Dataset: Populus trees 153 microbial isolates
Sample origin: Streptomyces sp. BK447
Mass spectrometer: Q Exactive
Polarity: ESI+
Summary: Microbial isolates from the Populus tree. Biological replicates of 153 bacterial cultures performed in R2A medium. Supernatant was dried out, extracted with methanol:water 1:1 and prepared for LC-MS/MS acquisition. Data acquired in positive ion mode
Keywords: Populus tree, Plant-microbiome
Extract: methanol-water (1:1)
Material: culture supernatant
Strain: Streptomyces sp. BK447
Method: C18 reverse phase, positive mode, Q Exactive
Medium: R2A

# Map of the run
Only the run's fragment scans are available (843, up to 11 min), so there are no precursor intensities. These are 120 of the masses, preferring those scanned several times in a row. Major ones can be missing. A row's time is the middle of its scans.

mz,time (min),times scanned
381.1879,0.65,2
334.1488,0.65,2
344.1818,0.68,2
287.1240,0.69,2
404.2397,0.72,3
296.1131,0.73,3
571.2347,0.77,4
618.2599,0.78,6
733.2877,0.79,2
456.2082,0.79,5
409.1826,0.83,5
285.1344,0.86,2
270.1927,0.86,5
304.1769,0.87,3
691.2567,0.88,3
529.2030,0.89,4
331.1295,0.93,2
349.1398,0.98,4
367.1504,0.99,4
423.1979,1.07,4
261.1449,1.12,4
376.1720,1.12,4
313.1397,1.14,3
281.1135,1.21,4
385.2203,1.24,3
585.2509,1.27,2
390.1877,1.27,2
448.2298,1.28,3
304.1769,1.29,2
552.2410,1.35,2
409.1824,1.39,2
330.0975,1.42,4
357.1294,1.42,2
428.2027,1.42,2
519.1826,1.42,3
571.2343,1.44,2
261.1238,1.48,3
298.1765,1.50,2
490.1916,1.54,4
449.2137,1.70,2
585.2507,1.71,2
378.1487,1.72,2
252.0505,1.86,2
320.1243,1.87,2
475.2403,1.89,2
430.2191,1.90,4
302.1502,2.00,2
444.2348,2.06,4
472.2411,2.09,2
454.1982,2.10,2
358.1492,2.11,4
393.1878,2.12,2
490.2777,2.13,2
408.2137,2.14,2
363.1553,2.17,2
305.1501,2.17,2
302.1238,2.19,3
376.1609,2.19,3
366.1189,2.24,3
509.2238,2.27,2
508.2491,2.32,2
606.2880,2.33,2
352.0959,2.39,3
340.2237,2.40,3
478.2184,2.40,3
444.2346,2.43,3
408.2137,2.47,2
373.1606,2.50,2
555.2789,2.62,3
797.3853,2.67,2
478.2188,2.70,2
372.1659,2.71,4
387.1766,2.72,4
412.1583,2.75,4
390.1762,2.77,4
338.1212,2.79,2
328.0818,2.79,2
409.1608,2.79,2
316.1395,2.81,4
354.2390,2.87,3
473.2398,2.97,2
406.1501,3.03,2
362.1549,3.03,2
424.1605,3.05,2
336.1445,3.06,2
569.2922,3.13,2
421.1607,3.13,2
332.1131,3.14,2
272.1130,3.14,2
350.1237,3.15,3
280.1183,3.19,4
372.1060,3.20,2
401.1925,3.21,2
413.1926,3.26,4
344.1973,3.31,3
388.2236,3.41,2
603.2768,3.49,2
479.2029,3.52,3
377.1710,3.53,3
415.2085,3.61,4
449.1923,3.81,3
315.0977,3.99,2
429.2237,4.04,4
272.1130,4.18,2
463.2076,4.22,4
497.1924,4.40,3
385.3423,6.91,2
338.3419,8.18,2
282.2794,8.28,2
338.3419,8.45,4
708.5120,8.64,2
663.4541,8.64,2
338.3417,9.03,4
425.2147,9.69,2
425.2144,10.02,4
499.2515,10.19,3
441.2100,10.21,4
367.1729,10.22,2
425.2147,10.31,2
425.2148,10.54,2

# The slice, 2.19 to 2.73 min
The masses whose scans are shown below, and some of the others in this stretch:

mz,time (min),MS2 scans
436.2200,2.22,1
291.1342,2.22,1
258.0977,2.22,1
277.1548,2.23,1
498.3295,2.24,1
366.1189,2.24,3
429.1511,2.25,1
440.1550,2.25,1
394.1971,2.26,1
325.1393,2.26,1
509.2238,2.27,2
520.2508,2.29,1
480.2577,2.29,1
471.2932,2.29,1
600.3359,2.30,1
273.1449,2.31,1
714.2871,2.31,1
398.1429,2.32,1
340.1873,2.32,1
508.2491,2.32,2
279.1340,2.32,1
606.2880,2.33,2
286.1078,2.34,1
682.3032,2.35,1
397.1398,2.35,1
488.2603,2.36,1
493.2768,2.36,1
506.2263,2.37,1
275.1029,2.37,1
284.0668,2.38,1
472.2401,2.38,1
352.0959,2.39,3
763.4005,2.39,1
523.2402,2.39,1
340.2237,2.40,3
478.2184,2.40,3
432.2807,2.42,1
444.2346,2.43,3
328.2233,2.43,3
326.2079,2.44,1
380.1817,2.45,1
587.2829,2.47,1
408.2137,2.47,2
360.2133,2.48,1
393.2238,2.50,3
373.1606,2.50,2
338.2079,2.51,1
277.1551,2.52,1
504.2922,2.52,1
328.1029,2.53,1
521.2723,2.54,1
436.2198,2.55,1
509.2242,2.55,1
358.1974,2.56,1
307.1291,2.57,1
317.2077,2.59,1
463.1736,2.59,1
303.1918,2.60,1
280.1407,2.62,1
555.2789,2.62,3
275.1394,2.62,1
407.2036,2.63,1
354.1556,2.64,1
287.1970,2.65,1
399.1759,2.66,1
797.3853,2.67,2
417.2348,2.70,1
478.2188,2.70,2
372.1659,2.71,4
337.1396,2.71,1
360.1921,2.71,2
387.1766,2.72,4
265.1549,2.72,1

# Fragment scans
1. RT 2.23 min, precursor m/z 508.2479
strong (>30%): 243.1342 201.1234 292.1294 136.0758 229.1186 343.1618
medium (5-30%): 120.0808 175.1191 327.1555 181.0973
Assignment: Fragments with one fitting formula: 136.0758 C8H10NO+. No confident formula. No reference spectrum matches.

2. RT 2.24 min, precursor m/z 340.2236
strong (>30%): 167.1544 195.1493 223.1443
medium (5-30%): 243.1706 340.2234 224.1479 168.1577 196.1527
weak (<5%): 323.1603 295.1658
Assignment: Tentative composition C17H30N3O4+. (p = 0.78).
Annotated peaks:
- m/z 340.2234 precursor
- m/z 243.1706 C12H23N2O3+ (C5H7NO lost)
- m/z 223.1443 C12H19N2O2+
- m/z 195.1493 C11H19N2O+
- m/z 167.1544 C10H19N2+

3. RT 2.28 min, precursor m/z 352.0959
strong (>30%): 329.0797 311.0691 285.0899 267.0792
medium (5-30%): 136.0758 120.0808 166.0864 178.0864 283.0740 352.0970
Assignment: Fragments with one fitting formula: 166.0864 C9H12NO2+, 136.0758 C8H10NO+. No confident formula. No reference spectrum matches.

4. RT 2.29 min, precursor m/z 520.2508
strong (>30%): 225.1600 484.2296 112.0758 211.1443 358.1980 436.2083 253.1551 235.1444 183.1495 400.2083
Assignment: C22H38N3O11+; most likely C22H37N3O11 as [M+H]+. No structure assigned. (p = 0.95).
Annotated peaks:
- m/z 484.2296 C22H34N3O9+ (2 H2O lost)
- m/z 436.2083 C21H30N3O7+
- m/z 400.2083 C18H30N3O7+
- m/z 358.1980 C16H28N3O6+
- m/z 253.1551 C13H21N2O3+
- m/z 235.1444 C13H19N2O2+
- m/z 225.1600 C12H21N2O2+
- m/z 211.1443 C11H19N2O2+
- m/z 183.1495 C10H19N2O+
- m/z 112.0758 C6H10NO+

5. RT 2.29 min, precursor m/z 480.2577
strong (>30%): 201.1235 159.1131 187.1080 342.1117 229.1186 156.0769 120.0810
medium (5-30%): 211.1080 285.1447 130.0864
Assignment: Fragments with one fitting formula: 159.1131 C7H15N2O2+, 156.0769 C6H10N3O2+, 130.0864 C6H12NO2+. No confident formula. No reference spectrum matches.

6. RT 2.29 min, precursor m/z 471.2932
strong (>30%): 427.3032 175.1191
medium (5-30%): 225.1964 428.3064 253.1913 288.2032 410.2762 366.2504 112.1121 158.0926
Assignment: Neutral losses: CO2 to 427.3032. Fragments with one fitting formula: 158.0926 C6H12N3O2+, 112.1121 C7H14N+. No confident formula. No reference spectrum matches.

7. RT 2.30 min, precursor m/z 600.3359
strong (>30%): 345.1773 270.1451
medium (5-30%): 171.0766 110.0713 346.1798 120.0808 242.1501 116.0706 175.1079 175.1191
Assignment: C26H46N7O9+; most likely C26H45N7O9 as [M+H]+. No structure assigned. (p = 0.77).
Annotated peaks:
- m/z 345.1773 C14H25N4O6+
- m/z 270.1451 C12H20N3O4+
- m/z 242.1501 C11H20N3O3+
- m/z 175.1191 C6H15N4O2+
- m/z 175.1079 C7H15N2O3+
- m/z 171.0766 C7H11N2O3+
- m/z 116.0706 C5H10NO2+
- m/z 110.0713 C5H8N3+

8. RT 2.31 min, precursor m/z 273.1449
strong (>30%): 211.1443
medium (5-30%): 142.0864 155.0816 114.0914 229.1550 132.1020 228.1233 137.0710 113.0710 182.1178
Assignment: C12H21N2O5+; most likely C12H20N2O5 as [M+H]+. No structure assigned. (p = 0.74). Likely class: Carboxylic acids and derivatives.
Annotated peaks:
- m/z 229.1550 C11H21N2O3+ (CO2 lost)
- m/z 228.1233 C11H18NO4+ (CH3NO lost)
- m/z 211.1443 C11H19N2O2+ (CH2O3 lost)
- m/z 182.1178 C10H16NO2+ (C2H5NO3 lost)
- m/z 155.0816 C7H11N2O2+
- m/z 142.0864 C7H12NO2+
- m/z 137.0710 C7H9N2O+
- m/z 132.1020 C6H14NO2+
- m/z 114.0914 C6H12NO+
- m/z 113.0710 C5H9N2O+

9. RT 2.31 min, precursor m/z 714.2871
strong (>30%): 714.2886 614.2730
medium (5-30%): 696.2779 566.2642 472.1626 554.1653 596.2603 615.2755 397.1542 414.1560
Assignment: Neutral losses: H2O to 696.2779. No confident formula. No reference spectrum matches.

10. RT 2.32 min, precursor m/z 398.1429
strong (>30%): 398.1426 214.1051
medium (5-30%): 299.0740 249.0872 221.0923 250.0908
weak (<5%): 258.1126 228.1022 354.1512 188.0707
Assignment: Tentative composition C16H25NNaO9+. (p = 0.71).
Annotated peaks:
- m/z 398.1426 precursor
- m/z 299.0740 C11H16NaO8+ (C5H9NO lost)
- m/z 258.1126 C15H16NO3+
- m/z 228.1022 C14H14NO2+
- m/z 214.1051 C8H17NNaO4+
- m/z 188.0707 C11H10NO2+

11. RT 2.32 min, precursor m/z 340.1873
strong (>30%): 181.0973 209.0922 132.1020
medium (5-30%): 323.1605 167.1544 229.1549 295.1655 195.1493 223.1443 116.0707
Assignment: C16H26N3O5+; most likely C16H25N3O5 as [M+H]+. No structure assigned. (p = 0.90).
Annotated peaks:
- m/z 323.1605 C16H23N2O5+ (NH3 lost)
- m/z 295.1655 C15H23N2O4+ (CH3NO lost)
- m/z 229.1549 C11H21N2O3+
- m/z 223.1443 C12H19N2O2+
- m/z 209.0922 C10H13N2O3+
- m/z 195.1493 C11H19N2O+
- m/z 181.0973 C9H13N2O2+
- m/z 167.1544 C10H19N2+
- m/z 132.1020 C6H14NO2+
- m/z 116.0707 C5H10NO2+
Possible structures for C16H25N3O5 [M+H]+ (probability):
- CCC(C)C(NC(=O)C1CCCN1C(=O)C1CCC(=O)N1)C(=O)O (in silico) 0.07
- CC(C)CC(NC(=O)C1CCCN1C(=O)C1CCC(=O)N1)C(=O)O (in silico) 0.04
- something else 0.89

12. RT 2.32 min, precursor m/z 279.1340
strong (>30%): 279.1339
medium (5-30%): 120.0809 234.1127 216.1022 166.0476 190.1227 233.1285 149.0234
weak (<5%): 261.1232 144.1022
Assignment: Composition C14H19N2O4+; not identified further. (p = 0.94).
Annotated peaks:
- m/z 279.1339 precursor
- m/z 261.1232 C14H17N2O3+ (H2O lost)
- m/z 234.1127 C13H16NO3+ (CH3NO lost)
- m/z 233.1285 C13H17N2O2+ (CH2O2 lost)
- m/z 216.1022 C13H14NO2+ (CH5NO2 lost)
- m/z 190.1227 C12H16NO+ (C2H3NO3 lost)
- m/z 149.0234 C8H5O3+
- m/z 144.1022 C7H14NO2+

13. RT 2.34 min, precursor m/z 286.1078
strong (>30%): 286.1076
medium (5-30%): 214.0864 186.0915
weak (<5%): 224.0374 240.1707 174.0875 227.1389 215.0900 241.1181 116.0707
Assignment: Tentative composition C16H16NO4+. (p = 0.51).
Annotated peaks:
- m/z 286.1076 precursor
- m/z 214.0864 C13H12NO2+ (C3H4O2 lost)
- m/z 186.0915 C12H12NO+
- m/z 116.0707 C5H10NO2+

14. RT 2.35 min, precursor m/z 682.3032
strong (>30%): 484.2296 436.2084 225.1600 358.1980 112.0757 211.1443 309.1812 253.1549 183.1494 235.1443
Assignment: Best formula C28H47N3O16 as [M+H]+; not identified further.
Annotated peaks:
- m/z 484.2296 C22H34N3O9+
- m/z 436.2084 C23H32O8+•
- m/z 358.1980 C16H28N3O6+
- m/z 309.1812 C16H25N2O4+
- m/z 253.1549 C13H21N2O3+
- m/z 235.1443 C13H19N2O2+
- m/z 225.1600 C12H21N2O2+
- m/z 211.1443 C11H19N2O2+
- m/z 183.1494 C10H19N2O+
- m/z 112.0757 C6H10NO+

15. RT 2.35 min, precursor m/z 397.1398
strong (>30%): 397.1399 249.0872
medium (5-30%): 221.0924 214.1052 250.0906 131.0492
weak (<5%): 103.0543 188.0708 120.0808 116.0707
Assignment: Fragments with one fitting formula: 103.0543 C8H7+. Tentative formulas, best first: C21H21N2O6+, score 0.12. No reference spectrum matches.

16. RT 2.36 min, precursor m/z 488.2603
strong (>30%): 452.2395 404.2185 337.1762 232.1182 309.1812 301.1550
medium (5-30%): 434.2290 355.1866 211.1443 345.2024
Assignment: Tentative composition C22H38N3O9+. (p = 0.53).
Annotated peaks:
- m/z 452.2395 C22H34N3O7+ (2 H2O lost)
- m/z 434.2290 C22H32N3O6+ (3 H2O lost)
- m/z 404.2185 C21H30N3O5+
- m/z 355.1866 C17H27N2O6+
- m/z 345.2024 C16H29N2O6+
- m/z 337.1762 C17H25N2O5+
- m/z 309.1812 C16H25N2O4+
- m/z 232.1182 C10H18NO5+
- m/z 211.1443 C11H19N2O2+

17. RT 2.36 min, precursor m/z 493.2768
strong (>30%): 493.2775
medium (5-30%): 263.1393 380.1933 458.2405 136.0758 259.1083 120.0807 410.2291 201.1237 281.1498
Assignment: C23H37N6O6+; most likely C23H36N6O6 as [M+H]+. No structure assigned. (p = 0.92). Likely class: Polypeptides.
Annotated peaks:
- m/z 493.2775 precursor
- m/z 458.2405 C23H32N5O5+ (H2O + NH3 lost)
- m/z 410.2291 C20H32N3O6+ (C3H5N3 lost)
- m/z 380.1933 C17H26N5O5+
- m/z 281.1498 C14H21N2O4+
- m/z 263.1393 C14H19N2O3+
- m/z 259.1083 C14H15N2O3+
- m/z 201.1237 C9H17N2O3+
- m/z 136.0758 C8H10NO+

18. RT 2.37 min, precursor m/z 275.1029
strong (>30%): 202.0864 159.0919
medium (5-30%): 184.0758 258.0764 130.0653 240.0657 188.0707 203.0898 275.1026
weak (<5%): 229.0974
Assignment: C14H15N2O4+; most likely C14H14N2O4 as [M+H]+. No structure assigned. (p = 0.98).
Annotated peaks:
- m/z 275.1026 precursor
- m/z 258.0764 C14H12NO4+ (NH3 lost)
- m/z 240.0657 C14H10NO3+ (H2O + NH3 lost)
- m/z 229.0974 C13H13N2O2+ (CH2O2 lost)
- m/z 202.0864 C12H12NO2+ (C2H3NO2 lost)
- m/z 188.0707 C11H10NO2+ (C3H5NO2 lost)
- m/z 184.0758 C12H10NO+ (C2H5NO3 lost)
- m/z 159.0919 C10H11N2+
- m/z 130.0653 C9H8N+
Possible structures for C14H14N2O4 [M+H]+ (probability):
- CC1(C(=O)O)NC(C(=O)O)Cc2c1[nH]c1ccccc21 0.31
- O=C(O)CC1NC(C(=O)O)Cc2c1[nH]c1ccccc21 (in silico) 0.09
- 3-(1H-indol-3-yl)-2-(2-oxopropanoylamino)propanoic acid, CC(=O)C(=O)NC(Cc1c[nH]c2ccccc12)C(=O)O (in silico) 0.03
- something else 0.57

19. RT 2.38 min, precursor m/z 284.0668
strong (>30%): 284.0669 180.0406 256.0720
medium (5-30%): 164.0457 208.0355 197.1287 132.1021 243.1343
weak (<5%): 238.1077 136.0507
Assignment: C14H10N3O4+; most likely C14H9N3O4 as [M+H]+. No structure assigned. (p = 0.97).
Annotated peaks:
- m/z 284.0669 precursor
- m/z 256.0720 C13H10N3O3+ (CO lost)
- m/z 208.0355 C8H6N3O4+ (C6H4 lost)
- m/z 180.0406 C7H6N3O3+
- m/z 164.0457 C7H6N3O2+
- m/z 136.0507 C6H6N3O+

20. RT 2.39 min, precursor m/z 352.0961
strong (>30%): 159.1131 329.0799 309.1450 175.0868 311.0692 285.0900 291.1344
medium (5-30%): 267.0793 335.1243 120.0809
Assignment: Tentative composition C15H18N3O5S+. Another ion of the same compound would help confirm this.

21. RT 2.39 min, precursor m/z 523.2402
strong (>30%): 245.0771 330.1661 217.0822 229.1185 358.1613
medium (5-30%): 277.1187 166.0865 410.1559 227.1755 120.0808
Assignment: C24H35N4O9+; most likely C24H34N4O9 as [M+H]+. No structure assigned. (p = 0.98).
Annotated peaks:
- m/z 410.1559 C18H24N3O8+
- m/z 358.1613 C15H24N3O7+
- m/z 330.1661 C14H24N3O6+
- m/z 277.1187 C14H17N2O4+
- m/z 245.0771 C9H13N2O6+
- m/z 229.1185 C10H17N2O4+
- m/z 227.1755 C12H23N2O2+
- m/z 217.0822 C8H13N2O5+
- m/z 166.0865 C9H12NO2+

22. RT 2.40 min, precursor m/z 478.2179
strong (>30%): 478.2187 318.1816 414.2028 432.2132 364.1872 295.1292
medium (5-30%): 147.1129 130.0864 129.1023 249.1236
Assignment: C23H32N3O8+; most likely C23H31N3O8 as [M+H]+. No structure assigned. (p = 0.95). Likely class: Carboxylic acids and derivatives.
Annotated peaks:
- m/z 478.2187 precursor
- m/z 432.2132 C22H30N3O6+ (CH2O2 lost)
- m/z 414.2028 C22H28N3O5+ (CH2O2 + H2O lost)
- m/z 364.1872 C18H26N3O5+
- m/z 318.1816 C17H24N3O3+
- m/z 295.1292 C14H19N2O5+
- m/z 249.1236 C13H17N2O3+
- m/z 147.1129 C6H15N2O2+
- m/z 130.0864 C6H12NO2+
- m/z 129.1023 C6H13N2O+

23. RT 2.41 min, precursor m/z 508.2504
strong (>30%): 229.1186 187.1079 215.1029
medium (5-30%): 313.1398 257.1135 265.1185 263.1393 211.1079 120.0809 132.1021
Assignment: Tentative composition C22H34N7O7+. The call may need more than this one scan. (p = 0.59).
Annotated peaks:
- m/z 313.1398 C14H21N2O6+
- m/z 265.1185 C13H17N2O4+
- m/z 263.1393 C14H19N2O3+
- m/z 257.1135 C11H17N2O5+
- m/z 229.1186 C10H17N2O4+
- m/z 215.1029 C9H15N2O4+
- m/z 211.1079 C10H15N2O3+
- m/z 187.1079 C8H15N2O3+
- m/z 132.1021 C6H14NO2+

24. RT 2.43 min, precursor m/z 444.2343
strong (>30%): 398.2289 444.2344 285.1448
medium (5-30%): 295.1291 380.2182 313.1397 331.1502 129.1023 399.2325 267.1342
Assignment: C20H34N3O8+; most likely C20H33N3O8 as [M+H]+. No structure assigned. (p = 0.93). Likely class: Carboxylic acids and derivatives.
Annotated peaks:
- m/z 444.2344 precursor
- m/z 398.2289 C19H32N3O6+ (CH2O2 lost)
- m/z 380.2182 C19H30N3O5+ (CH2O2 + H2O lost)
- m/z 331.1502 C14H23N2O7+
- m/z 313.1397 C14H21N2O6+
- m/z 295.1291 C14H19N2O5+
- m/z 285.1448 C13H21N2O5+
- m/z 267.1342 C13H19N2O4+
- m/z 129.1023 C6H13N2O+

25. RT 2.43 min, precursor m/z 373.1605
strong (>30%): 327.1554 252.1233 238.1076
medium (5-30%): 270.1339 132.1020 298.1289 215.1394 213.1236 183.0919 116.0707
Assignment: C16H25N2O8+; most likely C16H24N2O8 as [M+H]+. No structure assigned. (p = 0.71).
Annotated peaks:
- m/z 327.1554 C15H23N2O6+ (CH2O2 lost)
- m/z 298.1289 C14H20NO6+ (C2H5NO2 lost)
- m/z 270.1339 C13H20NO5+
- m/z 252.1233 C13H18NO4+
- m/z 238.1076 C12H16NO4+
- m/z 215.1394 C10H19N2O3+
- m/z 213.1236 C10H17N2O3+
- m/z 183.0919 C12H11N2+
- m/z 132.1020 C6H14NO2+
- m/z 116.0707 C5H10NO2+

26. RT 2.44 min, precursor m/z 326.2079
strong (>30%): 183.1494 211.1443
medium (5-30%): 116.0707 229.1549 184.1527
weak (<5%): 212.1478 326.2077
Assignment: C16H28N3O4+; most likely C16H27N3O4 as [M+H]+. No structure assigned. (p = 0.99).
Annotated peaks:
- m/z 326.2077 precursor
- m/z 229.1549 C11H21N2O3+ (C5H7NO lost)
- m/z 211.1443 C11H19N2O2+
- m/z 183.1494 C10H19N2O+
- m/z 116.0707 C5H10NO2+
Possible structures for C16H27N3O4 [M+H]+ (probability):
- Pro-Ile-Pro, CCC(C)C(NC(=O)C1CCCN1)C(=O)N1CCCC1C(=O)O 0.47
- Pro-Leu-Pro, CC(C)CC(NC(=O)C1CCCN1)C(=O)N1CCCC1C(=O)O 0.14
- something else 0.39

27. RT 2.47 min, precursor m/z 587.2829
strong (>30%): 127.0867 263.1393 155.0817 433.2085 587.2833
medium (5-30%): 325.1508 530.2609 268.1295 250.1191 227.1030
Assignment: Fragments with one fitting formula: 155.0817 C7H11N2O2+, 127.0867 C6H11N2O+. No confident formula. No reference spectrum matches.

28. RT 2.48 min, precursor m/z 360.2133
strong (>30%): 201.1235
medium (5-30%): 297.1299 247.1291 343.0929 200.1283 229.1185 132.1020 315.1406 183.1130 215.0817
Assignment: C16H30N3O6+; most likely C16H29N3O6 as [M+H]+. No structure assigned. (p = 0.94).
Annotated peaks:
- m/z 247.1291 C10H19N2O5+
- m/z 229.1185 C10H17N2O4+
- m/z 201.1235 C9H17N2O3+
- m/z 200.1283 C10H18NO3+
- m/z 183.1130 C9H15N2O2+
- m/z 132.1020 C6H14NO2+

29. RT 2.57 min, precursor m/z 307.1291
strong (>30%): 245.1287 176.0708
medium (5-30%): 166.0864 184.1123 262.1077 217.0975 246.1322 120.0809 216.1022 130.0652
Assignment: C15H19N2O5+; most likely C15H18N2O5 as [M+H]+. No structure assigned. (p = 0.75).
Annotated peaks:
- m/z 262.1077 C14H16NO4+ (CH3NO lost)
- m/z 245.1287 C14H17N2O2+ (CH2O3 lost)
- m/z 217.0975 C12H13N2O2+ (C3H6O3 lost)
- m/z 216.1022 C13H14NO2+ (C2H5NO3 lost)
- m/z 184.1123 C13H14N+
- m/z 176.0708 C10H10NO2+
- m/z 166.0864 C9H12NO2+
- m/z 130.0652 C9H8N+
Possible structures for C15H18N2O5 [M+H]+ (probability):
- O=C(O)C(Cc1ccccc1)NC(=O)C1CCCN1C(=O)O 0.27
- Carbobenzoxyglycyl-proline, O=C(NCC(=O)N1CCCC1C(=O)O)OCc1ccccc1 0.06
- something else 0.67

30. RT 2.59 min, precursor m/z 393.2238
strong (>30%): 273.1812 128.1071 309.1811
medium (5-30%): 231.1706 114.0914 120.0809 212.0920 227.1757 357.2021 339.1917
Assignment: Tentative composition C17H33N2O8+. (p = 0.55).
Annotated peaks:
- m/z 357.2021 C17H29N2O6+ (2 H2O lost)
- m/z 339.1917 C17H27N2O5+ (3 H2O lost)
- m/z 309.1811 C16H25N2O4+
- m/z 273.1812 C13H25N2O4+
- m/z 231.1706 C11H23N2O3+
- m/z 227.1757 C12H23N2O2+
- m/z 212.0920 C10H14NO4+
- m/z 128.1071 C7H14NO+
- m/z 114.0914 C6H12NO+

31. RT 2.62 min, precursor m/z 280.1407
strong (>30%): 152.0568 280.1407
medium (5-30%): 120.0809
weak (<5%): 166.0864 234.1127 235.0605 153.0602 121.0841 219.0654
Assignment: No confident formula. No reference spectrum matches.

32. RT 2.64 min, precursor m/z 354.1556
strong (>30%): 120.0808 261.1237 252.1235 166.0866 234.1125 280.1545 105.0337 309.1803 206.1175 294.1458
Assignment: Neutral losses: C2H2O3 to 280.1545. Fragments with one fitting formula: 166.0866 C9H12NO2+. No confident formula. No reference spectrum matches.

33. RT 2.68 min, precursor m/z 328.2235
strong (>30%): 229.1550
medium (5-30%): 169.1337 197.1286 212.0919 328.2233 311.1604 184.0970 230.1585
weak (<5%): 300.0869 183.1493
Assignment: [M+H]+ of C16H29N3O4; a weak lead is CCC(C)C(NC(=O)C1CCCN1C(=O)C(N)C(C)C)C(=O)O or something close to it. (p = 0.51).
Annotated peaks:
- m/z 328.2233 precursor
- m/z 229.1550 C11H21N2O3+ (C5H9NO lost)
- m/z 212.0919 C10H14NO4+
- m/z 197.1286 C10H17N2O2+
- m/z 184.0970 C9H14NO3+
- m/z 169.1337 C9H17N2O+

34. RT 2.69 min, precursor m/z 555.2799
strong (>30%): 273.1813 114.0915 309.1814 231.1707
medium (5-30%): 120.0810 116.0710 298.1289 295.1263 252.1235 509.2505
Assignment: Fragments with one fitting formula: 116.0710 C5H10NO2+, 114.0915 C6H12NO+. No confident formula. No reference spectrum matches.

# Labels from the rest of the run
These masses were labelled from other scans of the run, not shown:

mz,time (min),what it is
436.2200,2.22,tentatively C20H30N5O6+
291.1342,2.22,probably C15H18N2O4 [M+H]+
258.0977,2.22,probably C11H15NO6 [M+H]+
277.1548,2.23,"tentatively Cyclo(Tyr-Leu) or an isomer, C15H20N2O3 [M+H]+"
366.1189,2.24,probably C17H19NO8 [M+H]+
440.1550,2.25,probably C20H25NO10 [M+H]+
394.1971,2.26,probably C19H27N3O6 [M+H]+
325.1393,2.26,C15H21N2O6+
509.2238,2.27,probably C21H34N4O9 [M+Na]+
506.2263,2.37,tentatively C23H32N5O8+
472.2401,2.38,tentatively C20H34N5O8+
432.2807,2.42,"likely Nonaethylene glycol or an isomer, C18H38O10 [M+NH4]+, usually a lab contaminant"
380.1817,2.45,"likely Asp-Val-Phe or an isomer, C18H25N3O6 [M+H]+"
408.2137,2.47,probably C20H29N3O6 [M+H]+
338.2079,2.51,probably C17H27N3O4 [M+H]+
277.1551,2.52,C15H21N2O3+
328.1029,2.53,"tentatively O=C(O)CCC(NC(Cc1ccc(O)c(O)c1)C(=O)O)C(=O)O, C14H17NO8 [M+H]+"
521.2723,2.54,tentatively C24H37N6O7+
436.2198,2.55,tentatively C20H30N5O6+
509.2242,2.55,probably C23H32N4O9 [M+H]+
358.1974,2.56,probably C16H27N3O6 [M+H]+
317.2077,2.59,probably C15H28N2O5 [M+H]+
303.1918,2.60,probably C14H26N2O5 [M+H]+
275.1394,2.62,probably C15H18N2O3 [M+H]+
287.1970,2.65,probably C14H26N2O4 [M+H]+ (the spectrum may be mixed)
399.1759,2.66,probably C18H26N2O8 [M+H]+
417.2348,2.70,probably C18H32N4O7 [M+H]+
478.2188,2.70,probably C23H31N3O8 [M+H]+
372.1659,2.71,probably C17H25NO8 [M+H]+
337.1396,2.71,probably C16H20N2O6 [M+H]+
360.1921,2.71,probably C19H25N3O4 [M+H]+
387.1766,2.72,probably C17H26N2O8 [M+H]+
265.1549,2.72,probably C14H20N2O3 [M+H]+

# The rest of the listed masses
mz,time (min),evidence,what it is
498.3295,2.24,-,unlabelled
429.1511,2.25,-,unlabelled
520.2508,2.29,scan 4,probably C22H37N3O11 [M+H]+
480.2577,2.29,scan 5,unlabelled
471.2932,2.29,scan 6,unlabelled
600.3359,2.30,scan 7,probably C26H45N7O9 [M+H]+
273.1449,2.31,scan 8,probably C12H20N2O5 [M+H]+
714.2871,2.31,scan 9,unlabelled
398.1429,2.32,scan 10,tentatively C16H25NNaO9+
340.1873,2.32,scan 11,probably C16H25N3O5 [M+H]+
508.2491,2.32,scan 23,tentatively C22H34N7O7+
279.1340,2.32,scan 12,C14H19N2O4+
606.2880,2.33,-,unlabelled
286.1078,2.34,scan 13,tentatively C16H16NO4+
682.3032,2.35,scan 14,probably C28H47N3O16 [M+H]+
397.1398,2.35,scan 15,unlabelled
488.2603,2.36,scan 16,tentatively C22H38N3O9+
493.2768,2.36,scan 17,probably C23H36N6O6 [M+H]+
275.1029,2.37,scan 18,probably C14H14N2O4 [M+H]+
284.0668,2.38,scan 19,probably C14H9N3O4 [M+H]+
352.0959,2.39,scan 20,tentatively C15H18N3O5S+
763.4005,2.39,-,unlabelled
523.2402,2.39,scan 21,probably C24H34N4O9 [M+H]+
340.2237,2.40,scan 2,tentatively C17H30N3O4+
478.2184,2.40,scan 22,probably C23H31N3O8 [M+H]+
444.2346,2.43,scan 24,probably C20H33N3O8 [M+H]+
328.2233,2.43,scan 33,"tentatively CCC(C)C(NC(=O)C1CCCN1C(=O)C(N)C(C)C)C(=O)O or an isomer, C16H29N3O4 [M+H]+"
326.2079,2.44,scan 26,probably C16H27N3O4 [M+H]+
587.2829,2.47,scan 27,unlabelled
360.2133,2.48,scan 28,probably C16H29N3O6 [M+H]+
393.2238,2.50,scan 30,tentatively C17H33N2O8+
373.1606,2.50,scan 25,probably C16H24N2O8 [M+H]+
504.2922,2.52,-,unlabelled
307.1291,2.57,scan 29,probably C15H18N2O5 [M+H]+
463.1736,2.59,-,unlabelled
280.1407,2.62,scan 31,unlabelled
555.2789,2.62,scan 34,unlabelled
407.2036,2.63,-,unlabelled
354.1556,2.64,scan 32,unlabelled
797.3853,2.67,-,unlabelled